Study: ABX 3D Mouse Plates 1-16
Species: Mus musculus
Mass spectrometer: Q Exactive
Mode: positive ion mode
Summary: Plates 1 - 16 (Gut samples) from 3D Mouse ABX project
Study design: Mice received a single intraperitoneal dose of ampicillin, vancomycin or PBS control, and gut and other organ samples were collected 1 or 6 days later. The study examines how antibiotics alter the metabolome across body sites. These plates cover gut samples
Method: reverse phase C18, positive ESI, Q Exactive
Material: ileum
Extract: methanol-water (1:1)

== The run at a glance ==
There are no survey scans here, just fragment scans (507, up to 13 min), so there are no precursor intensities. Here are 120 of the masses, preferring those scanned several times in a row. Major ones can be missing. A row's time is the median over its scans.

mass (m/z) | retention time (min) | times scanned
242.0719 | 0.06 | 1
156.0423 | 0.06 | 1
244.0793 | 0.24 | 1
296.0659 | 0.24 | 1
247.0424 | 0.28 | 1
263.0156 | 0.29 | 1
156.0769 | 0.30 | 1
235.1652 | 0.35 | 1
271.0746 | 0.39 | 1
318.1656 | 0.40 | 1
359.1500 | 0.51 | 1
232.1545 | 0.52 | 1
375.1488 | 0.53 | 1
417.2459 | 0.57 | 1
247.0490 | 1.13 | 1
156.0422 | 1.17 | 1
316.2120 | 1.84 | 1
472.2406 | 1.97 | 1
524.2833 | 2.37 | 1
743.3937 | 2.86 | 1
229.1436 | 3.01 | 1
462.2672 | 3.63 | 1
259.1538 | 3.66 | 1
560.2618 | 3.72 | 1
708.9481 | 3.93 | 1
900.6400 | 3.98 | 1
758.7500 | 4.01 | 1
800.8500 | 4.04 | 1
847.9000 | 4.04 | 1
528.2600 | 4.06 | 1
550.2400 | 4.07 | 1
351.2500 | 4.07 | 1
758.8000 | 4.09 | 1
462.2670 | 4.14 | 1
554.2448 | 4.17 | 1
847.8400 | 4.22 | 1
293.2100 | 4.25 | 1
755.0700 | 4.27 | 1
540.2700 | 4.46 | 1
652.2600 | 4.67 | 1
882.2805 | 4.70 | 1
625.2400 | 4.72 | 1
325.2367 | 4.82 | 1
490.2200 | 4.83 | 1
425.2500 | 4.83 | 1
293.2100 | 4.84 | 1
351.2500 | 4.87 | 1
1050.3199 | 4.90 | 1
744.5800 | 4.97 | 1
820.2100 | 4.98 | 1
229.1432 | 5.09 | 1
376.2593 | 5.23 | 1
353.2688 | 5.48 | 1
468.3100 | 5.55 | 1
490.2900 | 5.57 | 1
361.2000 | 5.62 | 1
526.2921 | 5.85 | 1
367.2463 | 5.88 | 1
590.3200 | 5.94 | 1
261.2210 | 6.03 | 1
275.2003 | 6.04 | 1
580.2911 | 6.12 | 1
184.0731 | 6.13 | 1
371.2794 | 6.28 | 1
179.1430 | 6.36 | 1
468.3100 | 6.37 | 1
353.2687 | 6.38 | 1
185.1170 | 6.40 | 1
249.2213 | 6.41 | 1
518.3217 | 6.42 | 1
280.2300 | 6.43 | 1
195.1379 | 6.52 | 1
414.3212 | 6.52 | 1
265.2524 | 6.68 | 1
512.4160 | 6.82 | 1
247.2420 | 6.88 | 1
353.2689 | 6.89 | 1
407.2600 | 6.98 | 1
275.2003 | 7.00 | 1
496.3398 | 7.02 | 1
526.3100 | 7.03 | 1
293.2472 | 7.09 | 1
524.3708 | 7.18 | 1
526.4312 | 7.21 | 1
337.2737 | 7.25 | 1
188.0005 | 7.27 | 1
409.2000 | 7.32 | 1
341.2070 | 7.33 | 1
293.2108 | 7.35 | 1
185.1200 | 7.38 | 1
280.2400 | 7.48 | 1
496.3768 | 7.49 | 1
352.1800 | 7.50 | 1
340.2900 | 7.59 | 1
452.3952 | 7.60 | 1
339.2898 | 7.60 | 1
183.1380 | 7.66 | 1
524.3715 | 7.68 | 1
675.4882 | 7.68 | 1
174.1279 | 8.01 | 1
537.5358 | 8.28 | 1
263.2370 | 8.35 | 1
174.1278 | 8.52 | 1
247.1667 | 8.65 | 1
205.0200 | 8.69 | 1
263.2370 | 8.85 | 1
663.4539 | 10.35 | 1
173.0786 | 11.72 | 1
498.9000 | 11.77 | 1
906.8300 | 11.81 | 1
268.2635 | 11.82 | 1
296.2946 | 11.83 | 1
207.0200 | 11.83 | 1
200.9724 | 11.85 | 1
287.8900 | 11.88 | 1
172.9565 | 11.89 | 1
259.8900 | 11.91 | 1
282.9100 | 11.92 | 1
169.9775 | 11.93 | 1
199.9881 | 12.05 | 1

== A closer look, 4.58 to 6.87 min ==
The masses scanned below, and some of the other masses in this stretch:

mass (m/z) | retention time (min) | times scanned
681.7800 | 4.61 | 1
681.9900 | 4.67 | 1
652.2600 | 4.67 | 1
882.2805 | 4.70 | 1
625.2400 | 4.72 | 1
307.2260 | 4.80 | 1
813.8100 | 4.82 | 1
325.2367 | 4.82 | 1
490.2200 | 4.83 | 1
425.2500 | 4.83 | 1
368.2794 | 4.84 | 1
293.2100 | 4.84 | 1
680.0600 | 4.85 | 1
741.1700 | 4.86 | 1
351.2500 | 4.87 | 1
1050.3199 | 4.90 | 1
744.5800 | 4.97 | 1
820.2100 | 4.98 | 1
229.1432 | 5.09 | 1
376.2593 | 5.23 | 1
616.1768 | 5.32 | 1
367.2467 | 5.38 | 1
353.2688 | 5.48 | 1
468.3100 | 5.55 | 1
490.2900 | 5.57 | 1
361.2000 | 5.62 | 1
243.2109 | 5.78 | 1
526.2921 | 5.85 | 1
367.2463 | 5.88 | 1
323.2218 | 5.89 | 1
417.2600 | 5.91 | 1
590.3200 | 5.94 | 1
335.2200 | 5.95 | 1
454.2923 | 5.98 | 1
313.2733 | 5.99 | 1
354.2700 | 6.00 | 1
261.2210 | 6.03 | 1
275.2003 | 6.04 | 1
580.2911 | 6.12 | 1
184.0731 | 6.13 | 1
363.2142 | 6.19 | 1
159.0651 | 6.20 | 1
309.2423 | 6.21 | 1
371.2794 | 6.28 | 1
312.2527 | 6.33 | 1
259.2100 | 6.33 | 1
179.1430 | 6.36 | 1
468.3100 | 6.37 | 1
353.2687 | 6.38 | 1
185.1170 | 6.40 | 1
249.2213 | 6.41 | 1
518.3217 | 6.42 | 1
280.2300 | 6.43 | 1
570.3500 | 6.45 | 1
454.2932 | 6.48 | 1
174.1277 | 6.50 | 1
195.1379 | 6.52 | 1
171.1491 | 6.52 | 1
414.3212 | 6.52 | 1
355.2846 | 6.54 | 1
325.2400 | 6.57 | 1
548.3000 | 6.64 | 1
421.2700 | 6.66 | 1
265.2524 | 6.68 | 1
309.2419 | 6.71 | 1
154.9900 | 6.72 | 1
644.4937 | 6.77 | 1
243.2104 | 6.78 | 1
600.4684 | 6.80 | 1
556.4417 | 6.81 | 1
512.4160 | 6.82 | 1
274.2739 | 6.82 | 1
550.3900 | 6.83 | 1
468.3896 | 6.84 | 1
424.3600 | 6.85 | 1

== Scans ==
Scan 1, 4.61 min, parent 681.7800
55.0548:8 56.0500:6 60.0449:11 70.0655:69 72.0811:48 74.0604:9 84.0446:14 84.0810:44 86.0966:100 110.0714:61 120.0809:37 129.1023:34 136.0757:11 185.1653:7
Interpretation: Small ions: 136.0757 C8H10NO+, 129.1023 C6H13N2O+, 120.0809 C8H10N+, 110.0714 C5H8N3+, 86.0966 C5H12N+, 84.0810 C5H10N+, 84.0446 C4H6NO+, 74.0604 C3H8NO+, 72.0811 C4H10N+, 70.0655 C4H8N+, 60.0449 C2H6NO+, 56.0500 C3H6N+, 55.0548 C4H7+.

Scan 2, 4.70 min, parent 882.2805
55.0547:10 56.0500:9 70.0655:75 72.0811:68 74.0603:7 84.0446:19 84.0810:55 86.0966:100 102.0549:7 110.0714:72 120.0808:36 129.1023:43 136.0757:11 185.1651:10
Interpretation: Small ions: 136.0757 C8H10NO+, 129.1023 C6H13N2O+, 120.0808 C8H10N+, 110.0714 C5H8N3+, 102.0549 C4H8NO2+, 86.0966 C5H12N+, 84.0810 C5H10N+, 84.0446 C4H6NO+, 74.0603 C3H8NO+, 72.0811 C4H10N+, 70.0655 C4H8N+, 56.0500 C3H6N+, 55.0547 C4H7+.

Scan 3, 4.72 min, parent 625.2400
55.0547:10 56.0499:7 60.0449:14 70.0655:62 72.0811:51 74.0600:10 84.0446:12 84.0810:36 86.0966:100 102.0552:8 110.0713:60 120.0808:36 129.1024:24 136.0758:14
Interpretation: Small ions: 136.0758 C8H10NO+, 129.1024 C6H13N2O+, 120.0808 C8H10N+, 110.0713 C5H8N3+, 102.0552 C4H8NO2+, 86.0966 C5H12N+, 84.0810 C5H10N+, 84.0446 C4H6NO+, 74.0600 C3H8NO+, 72.0811 C4H10N+, 70.0655 C4H8N+, 60.0449 C2H6NO+, 56.0499 C3H6N+, 55.0547 C4H7+.

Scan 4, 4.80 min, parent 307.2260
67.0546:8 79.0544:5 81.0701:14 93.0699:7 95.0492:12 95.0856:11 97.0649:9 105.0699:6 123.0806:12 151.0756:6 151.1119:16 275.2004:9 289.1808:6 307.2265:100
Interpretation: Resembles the [M+H-H2O]+ spectrum of FA 18:3;O2 (m/z 293.2111); the precursor differs by +CH2. That gives C19H31O3+. Likely change: one more CH2 (methylated form or homolog). The link is tentative.
Peak formulas, by exact mass:
- 307.2265 precursor
- 275.2004 C18H27O2+
- 151.1119 C10H15O+
- 123.0806 C8H11O+
- 105.0699 C8H9+
- 97.0649 C6H9O+
- 95.0856 C7H11+
- 95.0492 C6H7O+
- 93.0699 C7H9+
- 81.0701 C6H9+
- 79.0544 C6H7+
- 67.0546 C5H7+

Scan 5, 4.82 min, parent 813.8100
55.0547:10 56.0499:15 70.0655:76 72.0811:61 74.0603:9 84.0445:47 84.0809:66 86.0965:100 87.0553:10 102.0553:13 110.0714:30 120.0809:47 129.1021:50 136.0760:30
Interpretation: Small ions: 136.0760 C8H10NO+, 129.1021 C6H13N2O+, 120.0809 C8H10N+, 110.0714 C5H8N3+, 102.0553 C4H8NO2+, 87.0553 C3H7N2O+, 86.0965 C5H12N+, 84.0809 C5H10N+, 84.0445 C4H6NO+, 74.0603 C3H8NO+, 72.0811 C4H10N+, 70.0655 C4H8N+, 56.0499 C3H6N+, 55.0547 C4H7+.

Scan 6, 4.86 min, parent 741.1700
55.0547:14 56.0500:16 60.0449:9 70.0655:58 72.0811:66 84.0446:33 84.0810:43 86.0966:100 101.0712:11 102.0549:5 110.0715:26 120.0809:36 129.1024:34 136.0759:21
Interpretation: Small ions: 136.0759 C8H10NO+, 129.1024 C6H13N2O+, 120.0809 C8H10N+, 110.0715 C5H8N3+, 102.0549 C4H8NO2+, 101.0712 C4H9N2O+, 86.0966 C5H12N+, 84.0810 C5H10N+, 84.0446 C4H6NO+, 72.0811 C4H10N+, 70.0655 C4H8N+, 60.0449 C2H6NO+, 56.0500 C3H6N+, 55.0547 C4H7+.

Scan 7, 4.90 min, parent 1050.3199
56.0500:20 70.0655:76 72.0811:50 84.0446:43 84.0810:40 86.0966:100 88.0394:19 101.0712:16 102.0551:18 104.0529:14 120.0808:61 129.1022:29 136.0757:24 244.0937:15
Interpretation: Small ions: 136.0757 C8H10NO+, 129.1022 C6H13N2O+, 120.0808 C8H10N+, 102.0551 C4H8NO2+, 101.0712 C4H9N2O+, 88.0394 C3H6NO2+, 86.0966 C5H12N+, 84.0810 C5H10N+, 84.0446 C4H6NO+, 72.0811 C4H10N+, 70.0655 C4H8N+, 56.0500 C3H6N+.

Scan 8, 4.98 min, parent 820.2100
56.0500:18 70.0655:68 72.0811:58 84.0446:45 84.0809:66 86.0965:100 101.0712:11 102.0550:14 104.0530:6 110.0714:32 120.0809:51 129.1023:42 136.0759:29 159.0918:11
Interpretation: Small ions: 159.0918 C10H11N2+, 136.0759 C8H10NO+, 129.1023 C6H13N2O+, 120.0809 C8H10N+, 110.0714 C5H8N3+, 102.0550 C4H8NO2+, 101.0712 C4H9N2O+, 86.0965 C5H12N+, 84.0809 C5H10N+, 84.0446 C4H6NO+, 72.0811 C4H10N+, 70.0655 C4H8N+, 56.0500 C3H6N+.

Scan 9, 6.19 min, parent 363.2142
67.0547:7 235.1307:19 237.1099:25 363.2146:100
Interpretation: Likely formula C19H32O5 ([M+Na]+, ion C19H32NaO5+).
Peak formulas, by exact mass:
- 363.2146 precursor
- 237.1099 C11H18NaO4+
- 235.1307 C12H20NaO3+
- 67.0547 C5H7+

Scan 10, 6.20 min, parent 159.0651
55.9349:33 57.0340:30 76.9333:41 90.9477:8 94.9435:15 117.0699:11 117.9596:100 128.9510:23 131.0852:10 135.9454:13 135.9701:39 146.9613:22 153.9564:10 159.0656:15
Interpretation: Likely formula C7H10O4 ([M+H]+, ion C7H11O4+). Some main peaks are unassigned, so the spectrum may be mixed.

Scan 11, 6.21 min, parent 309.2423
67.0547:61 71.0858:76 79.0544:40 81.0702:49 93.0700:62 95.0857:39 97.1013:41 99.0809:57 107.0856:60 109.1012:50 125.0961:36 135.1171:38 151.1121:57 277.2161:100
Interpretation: Tentatively the lipid FA 18:3;O methyl ester (C19H32O3, [M+H]+).
Peak formulas, by exact mass:
- 277.2161 C18H29O2+
- 151.1121 C10H15O+
- 135.1171 C10H15+
- 125.0961 C8H13O+
- 109.1012 C8H13+
- 107.0856 C8H11+
- 99.0809 C6H11O+
- 97.1013 C7H13+
- 95.0857 C7H11+
- 93.0700 C7H9+
- 81.0702 C6H9+
- 79.0544 C6H7+
- 71.0858 C5H11+
- 67.0547 C5H7+

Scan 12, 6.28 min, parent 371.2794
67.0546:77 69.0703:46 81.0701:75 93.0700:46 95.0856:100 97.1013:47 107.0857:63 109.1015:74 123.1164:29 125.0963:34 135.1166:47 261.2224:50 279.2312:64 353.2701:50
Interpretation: The ion is C21H39O5+.
Peak formulas, by exact mass:
- 353.2701 C21H37O4+
- 279.2312 C18H31O2+
- 261.2224 C18H29O+
- 135.1166 C10H15+
- 125.0963 C8H13O+
- 123.1164 C9H15+
- 109.1015 C8H13+
- 107.0857 C8H11+
- 97.1013 C7H13+
- 95.0856 C7H11+
- 93.0700 C7H9+
- 81.0701 C6H9+
- 69.0703 C5H9+
- 67.0546 C5H7+

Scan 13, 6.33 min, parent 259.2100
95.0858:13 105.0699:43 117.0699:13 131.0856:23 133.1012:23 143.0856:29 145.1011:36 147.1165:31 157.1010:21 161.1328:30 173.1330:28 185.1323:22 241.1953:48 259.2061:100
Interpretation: Not annotated.

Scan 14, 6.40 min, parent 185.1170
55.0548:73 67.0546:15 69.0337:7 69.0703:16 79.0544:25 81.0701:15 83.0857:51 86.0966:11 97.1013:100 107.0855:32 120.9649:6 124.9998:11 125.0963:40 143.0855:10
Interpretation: Neutral losses: C2H4O2 to 125.0963. Small ions: 125.0963 C8H13O+, 107.0855 C8H11+, 97.1013 C7H13+, 83.0857 C6H11+, 81.0701 C6H9+, 79.0544 C6H7+, 69.0703 C5H9+, 69.0337 C4H5O+, 67.0546 C5H7+, 55.0548 C4H7+.

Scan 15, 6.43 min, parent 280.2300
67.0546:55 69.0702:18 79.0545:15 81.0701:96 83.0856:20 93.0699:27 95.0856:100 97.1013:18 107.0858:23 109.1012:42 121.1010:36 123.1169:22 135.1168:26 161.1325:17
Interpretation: Small ions: 79.0545 C6H7+, 69.0702 C5H9+, 67.0546 C5H7+.

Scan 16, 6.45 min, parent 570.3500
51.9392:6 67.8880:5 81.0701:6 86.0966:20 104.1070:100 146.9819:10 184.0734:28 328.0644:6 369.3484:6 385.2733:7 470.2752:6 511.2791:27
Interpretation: Likely formula C28H54NO7P ([M+Na]+, ion C28H54NNaO7P+). Likely class: Glycerophospholipids.
Peak formulas, by exact mass:
- 511.2791 C25H45NaO7P+
- 146.9819 C2H5NaO4P+
- 104.1070 C5H14NO+
- 86.0966 C5H12N+
- 81.0701 C6H9+

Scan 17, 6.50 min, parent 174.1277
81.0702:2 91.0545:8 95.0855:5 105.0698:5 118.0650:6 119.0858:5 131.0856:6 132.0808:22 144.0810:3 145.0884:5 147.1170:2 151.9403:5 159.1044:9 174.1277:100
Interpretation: Likely formula C12H15N ([M+H]+, ion C12H16N+).
Structure candidates for C12H15N [M+H]+, most likely first:
- 48% 2,2,4-Trimethyl-1,2-dihydroquinoline, CC1=CC(C)(C)Nc2ccccc21
- 5% C=C(C)C1CC=C(C)C(=CC#N)C1
- 4% 2-methyl-3-[(Z)-prop-1-enyl]-5,6-dihydro-1H-indole, CC=Cc1c(C)[nH]c2c1=CCCC=2
- 43% something else
Peak formulas, by exact mass:
- 174.1277 precursor
- 159.1044 C11H13N+•
- 147.1170 C11H15+
- 145.0884 C10H11N+•
- 144.0810 C10H10N+
- 132.0808 C9H10N+
- 131.0856 C10H11+
- 119.0858 C9H11+
- 118.0650 C8H8N+
- 105.0698 C8H9+
- 95.0855 C7H11+
- 91.0545 C7H7+
- 81.0702 C6H9+

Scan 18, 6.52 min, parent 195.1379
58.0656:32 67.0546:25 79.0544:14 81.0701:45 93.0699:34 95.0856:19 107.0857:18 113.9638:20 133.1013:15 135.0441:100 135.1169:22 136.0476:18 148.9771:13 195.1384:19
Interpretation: The ion is C12H19O2+.
Peak formulas, by exact mass:
- 195.1384 precursor
- 135.1169 C10H15+
- 133.1013 C10H13+
- 107.0857 C8H11+
- 95.0856 C7H11+
- 93.0699 C7H9+
- 81.0701 C6H9+
- 79.0544 C6H7+
- 67.0546 C5H7+

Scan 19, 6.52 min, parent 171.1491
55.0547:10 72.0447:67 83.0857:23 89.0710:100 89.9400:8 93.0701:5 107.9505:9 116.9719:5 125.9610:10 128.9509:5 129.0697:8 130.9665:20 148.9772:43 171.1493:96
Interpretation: Likely formula C9H18N2O ([M+H]+, ion C9H19N2O+).
Structure candidates for C9H18N2O [M+H]+, most likely first:
- 28% 3-Cyclohexyl-1,1-dimethylurea, CN(C)C(=O)NC1CCCCC1
- 72% something else
Peak formulas, by exact mass:
- 171.1493 precursor
- 93.0701 C7H9+
- 89.0710 C3H9N2O+
- 83.0857 C6H11+
- 72.0447 C3H6NO+
- 55.0547 C4H7+

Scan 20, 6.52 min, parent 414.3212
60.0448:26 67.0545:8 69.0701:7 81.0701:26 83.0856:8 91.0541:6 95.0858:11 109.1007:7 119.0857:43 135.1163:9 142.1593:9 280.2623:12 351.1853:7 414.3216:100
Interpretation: Best ion formula, uncertain: C23H44NO5+.
Peak formulas, by exact mass:
- 414.3216 precursor
- 142.1593 C9H20N+
- 135.1163 C10H15+
- 119.0857 C9H11+
- 109.1007 C8H13+
- 95.0858 C7H11+
- 91.0541 C7H7+
- 83.0856 C6H11+
- 81.0701 C6H9+
- 69.0701 C5H9+
- 67.0545 C5H7+
- 60.0448 C2H6NO+

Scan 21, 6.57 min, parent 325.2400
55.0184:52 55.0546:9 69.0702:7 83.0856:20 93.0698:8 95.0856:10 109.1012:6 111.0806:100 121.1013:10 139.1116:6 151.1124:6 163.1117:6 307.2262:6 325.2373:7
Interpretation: Small ions: 121.1013 C9H13+, 111.0806 C7H11O+, 109.1012 C8H13+, 95.0856 C7H11+, 93.0698 C7H9+, 83.0856 C6H11+, 69.0702 C5H9+, 55.0546 C4H7+, 55.0184 C3H3O+.

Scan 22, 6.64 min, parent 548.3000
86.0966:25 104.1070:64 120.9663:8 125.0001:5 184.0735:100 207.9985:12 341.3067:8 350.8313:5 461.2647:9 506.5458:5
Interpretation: Small ions: 104.1070 C5H14NO+, 86.0966 C5H12N+. Tentative formulas, best first: C26H47NO9P+, score 0.22.

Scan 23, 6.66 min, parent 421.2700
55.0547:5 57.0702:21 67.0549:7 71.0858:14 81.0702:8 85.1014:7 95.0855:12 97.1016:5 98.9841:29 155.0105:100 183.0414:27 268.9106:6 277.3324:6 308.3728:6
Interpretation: Best ion formula, uncertain: C21H42O6P+.
Structure candidates for C21H41O6P [M+H]+, most likely first:
- 41% CPA(18:0/0:0), CCCCCCCCCCCCCCCCCC(=O)OCC1COP(=O)(O)O1
- 59% something else
Peak formulas, by exact mass:
- 183.0414 C5H12O5P+
- 155.0105 C3H8O5P+
- 98.9841 H4O4P+
- 97.1016 C7H13+
- 95.0855 C7H11+
- 85.1014 C6H13+
- 81.0702 C6H9+
- 71.0858 C5H11+
- 67.0549 C5H7+
- 57.0702 C4H9+
- 55.0547 C4H7+

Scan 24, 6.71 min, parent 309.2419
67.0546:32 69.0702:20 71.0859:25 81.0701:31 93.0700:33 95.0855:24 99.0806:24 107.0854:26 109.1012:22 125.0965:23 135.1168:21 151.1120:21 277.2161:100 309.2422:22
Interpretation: Tentatively the lipid FA 18:3;O methyl ester (C19H32O3, [M+H]+).
Peak formulas, by exact mass:
- 309.2422 precursor
- 277.2161 C18H29O2+
- 151.1120 C10H15O+
- 135.1168 C10H15+
- 125.0965 C8H13O+
- 109.1012 C8H13+
- 107.0854 C8H11+
- 99.0806 C6H11O+
- 95.0855 C7H11+
- 93.0700 C7H9+
- 81.0701 C6H9+
- 71.0859 C5H11+
- 69.0702 C5H9+
- 67.0546 C5H7+

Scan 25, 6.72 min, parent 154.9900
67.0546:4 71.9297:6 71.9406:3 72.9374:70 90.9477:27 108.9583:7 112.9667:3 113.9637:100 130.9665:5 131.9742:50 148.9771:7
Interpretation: Likely inorganic or metal-containing ion.

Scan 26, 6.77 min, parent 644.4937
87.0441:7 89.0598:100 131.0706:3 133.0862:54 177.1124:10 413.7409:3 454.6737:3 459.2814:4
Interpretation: Likely formula C32H66O11 ([M+NH4]+, ion C32H70NO11+). Likely class: Organooxygen compounds.
Structure candidates for C32H66O11 [M+NH4]+, most likely first:
- 37% CCCCCCCCCCCCOCCOCCOCCOCCOCCOCCOCCOCCOCCOCCO
- 6% CC(C)CC(C)CC(CC(C)C)OCCOCCOCCOCCOCCOCCOCCOCCOCCOCCO
- 4% CCCCCCCCCCC(C)OCCOCCOCCOCCOCCOCCOCCOCCOCCOCCO (in silico)
- 53% something else
Peak formulas, by exact mass:
- 459.2814 C20H43O11+
- 177.1124 C8H17O4+
- 133.0862 C6H13O3+
- 89.0598 C4H9O2+
- 87.0441 C4H7O2+

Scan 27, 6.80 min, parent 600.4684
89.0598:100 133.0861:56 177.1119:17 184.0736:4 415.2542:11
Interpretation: Likely Polidocanol, CCCCCCCCCCCCOCCOCCOCCOCCOCCOCCOCCOCCOCCO or a close isomer (C30H62O10, [M+NH4]+). Likely class: Organooxygen compounds.
Peak formulas, by exact mass:
- 415.2542 C18H39O10+
- 177.1119 C8H17O4+
- 133.0861 C6H13O3+
- 89.0598 C4H9O2+

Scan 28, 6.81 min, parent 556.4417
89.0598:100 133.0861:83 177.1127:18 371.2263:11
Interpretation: Likely Octaethylene glycol monododecyl ether, CCCCCCCCCCCCOCCOCCOCCOCCOCCOCCOCCOCCO or a close isomer (C28H58O9, [M+NH4]+). Likely class: Organooxygen compounds.
Peak formulas, by exact mass:
- 371.2263 C16H35O9+
- 177.1127 C8H17O4+
- 133.0861 C6H13O3+
- 89.0598 C4H9O2+

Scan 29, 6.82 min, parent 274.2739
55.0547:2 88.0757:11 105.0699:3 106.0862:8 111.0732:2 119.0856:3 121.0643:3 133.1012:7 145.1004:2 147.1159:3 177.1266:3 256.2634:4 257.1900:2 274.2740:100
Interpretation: The ion is C16H36NO2+.

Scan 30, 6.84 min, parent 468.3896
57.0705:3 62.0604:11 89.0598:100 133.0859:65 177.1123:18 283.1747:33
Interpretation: Likely formula C24H50O7 ([M+NH4]+, ion C24H54NO7+).
Structure candidates for C24H50O7 [M+NH4]+, most likely first:
- 15% Hexaethylene glycol monododecyl ether, CCCCCCCCCCCCOCCOCCOCCOCCOCCOCCO
- 5% CCCCCCCCCCC(C)OCCOCCOCCOCCOCCOCCO (in silico)
- 4% CCCCCCCC(CCCC)OCCOCCOCCOCCOCCOCCO
- 76% something else
Peak formulas, by exact mass:
- 283.1747 C12H27O7+

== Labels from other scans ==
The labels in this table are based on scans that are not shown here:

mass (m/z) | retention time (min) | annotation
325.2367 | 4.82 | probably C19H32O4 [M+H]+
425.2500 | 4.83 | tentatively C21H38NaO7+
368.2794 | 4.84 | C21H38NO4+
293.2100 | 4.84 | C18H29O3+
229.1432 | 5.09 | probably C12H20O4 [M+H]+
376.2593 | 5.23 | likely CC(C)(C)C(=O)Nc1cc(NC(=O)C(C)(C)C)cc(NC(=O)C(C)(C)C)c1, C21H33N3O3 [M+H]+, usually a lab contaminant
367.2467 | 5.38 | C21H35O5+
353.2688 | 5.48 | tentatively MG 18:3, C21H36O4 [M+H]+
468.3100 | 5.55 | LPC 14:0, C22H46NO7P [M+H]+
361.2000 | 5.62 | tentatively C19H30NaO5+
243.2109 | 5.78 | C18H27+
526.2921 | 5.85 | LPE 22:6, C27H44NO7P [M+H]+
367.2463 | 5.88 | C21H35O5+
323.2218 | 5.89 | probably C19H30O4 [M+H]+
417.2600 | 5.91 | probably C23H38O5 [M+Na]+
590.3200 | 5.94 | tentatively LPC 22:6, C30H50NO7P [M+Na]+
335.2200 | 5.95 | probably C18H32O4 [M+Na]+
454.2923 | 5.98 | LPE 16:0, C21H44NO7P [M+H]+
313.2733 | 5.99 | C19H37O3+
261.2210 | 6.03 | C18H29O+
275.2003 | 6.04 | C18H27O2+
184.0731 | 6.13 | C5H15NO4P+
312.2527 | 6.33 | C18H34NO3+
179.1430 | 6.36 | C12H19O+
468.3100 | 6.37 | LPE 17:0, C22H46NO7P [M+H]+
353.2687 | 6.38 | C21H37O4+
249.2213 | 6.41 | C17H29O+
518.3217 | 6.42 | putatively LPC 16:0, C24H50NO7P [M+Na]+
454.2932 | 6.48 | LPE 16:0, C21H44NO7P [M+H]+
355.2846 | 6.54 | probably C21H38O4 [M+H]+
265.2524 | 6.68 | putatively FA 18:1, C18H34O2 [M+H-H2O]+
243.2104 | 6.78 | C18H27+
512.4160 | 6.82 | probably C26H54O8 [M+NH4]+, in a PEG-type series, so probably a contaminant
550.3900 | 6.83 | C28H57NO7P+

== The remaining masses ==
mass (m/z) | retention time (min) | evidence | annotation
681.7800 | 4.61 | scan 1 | unknown
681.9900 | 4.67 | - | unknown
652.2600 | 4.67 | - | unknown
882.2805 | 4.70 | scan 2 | unknown
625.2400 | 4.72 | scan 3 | unknown
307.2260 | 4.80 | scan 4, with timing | probably [M+H-H2O]+ of the molecule that gives 325.2367 (C19H32O4)
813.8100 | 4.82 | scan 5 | unknown
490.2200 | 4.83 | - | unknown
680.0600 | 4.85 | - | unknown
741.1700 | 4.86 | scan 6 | unknown
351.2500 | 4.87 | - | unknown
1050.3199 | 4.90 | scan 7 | unknown
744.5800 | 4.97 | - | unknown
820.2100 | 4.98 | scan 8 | unknown
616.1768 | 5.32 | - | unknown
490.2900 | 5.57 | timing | probably [M+Na]+ of the molecule that gives 468.3100 (LPC 14:0)
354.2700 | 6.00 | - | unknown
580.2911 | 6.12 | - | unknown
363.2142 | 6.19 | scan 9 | probably C19H32O5 [M+Na]+
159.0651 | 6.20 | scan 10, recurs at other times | probably C7H10O4 [M+H]+ (the spectrum may be mixed) (perhaps background, or a peak's tail)
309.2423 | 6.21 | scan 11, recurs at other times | tentatively FA 18:3;O methyl ester, C19H32O3 [M+H]+ (perhaps background, or a peak's tail)
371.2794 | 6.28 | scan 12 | C21H39O5+
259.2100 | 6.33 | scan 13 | unknown
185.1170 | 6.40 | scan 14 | unknown
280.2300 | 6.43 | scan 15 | unknown
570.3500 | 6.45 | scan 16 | probably C28H54NO7P [M+Na]+
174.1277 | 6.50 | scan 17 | probably C12H15N [M+H]+
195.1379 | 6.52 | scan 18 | C12H19O2+
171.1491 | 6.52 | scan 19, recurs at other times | probably C9H18N2O [M+H]+ (perhaps background, or a peak's tail)
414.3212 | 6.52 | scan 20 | tentatively C23H44NO5+
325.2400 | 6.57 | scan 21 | unknown
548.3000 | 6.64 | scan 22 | unknown
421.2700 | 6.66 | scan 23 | tentatively C21H42O6P+
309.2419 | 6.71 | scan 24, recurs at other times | tentatively FA 18:3;O methyl ester, C19H32O3 [M+H]+ (perhaps background, or a peak's tail)
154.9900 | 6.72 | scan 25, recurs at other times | probably an inorganic or metal-containing ion (perhaps background, or a peak's tail)
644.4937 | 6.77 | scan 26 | probably C32H66O11 [M+NH4]+, in a PEG-type series, so probably a contaminant
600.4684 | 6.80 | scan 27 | likely Polidocanol or an isomer, C30H62O10 [M+NH4]+, usually a lab contaminant
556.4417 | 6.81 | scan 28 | likely Octaethylene glycol monododecyl ether or an isomer, C28H58O9 [M+NH4]+, usually a lab contaminant
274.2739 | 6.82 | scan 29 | probably C16H36NO2+
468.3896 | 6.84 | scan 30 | probably C24H50O7 [M+NH4]+, in a PEG-type series, so probably a contaminant
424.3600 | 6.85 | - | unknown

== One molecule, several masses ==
- At 4.82 min, 2 masses probably come from one molecule, C19H32O4: 325.2367 [M+H]+ and 307.2260 [M+H-H2O]+.
- At 5.55 min, 2 masses probably come from one molecule, LPC 14:0 (C22H46NO7P): 468.3100 [M+H]+ and 490.2900 [M+Na]+.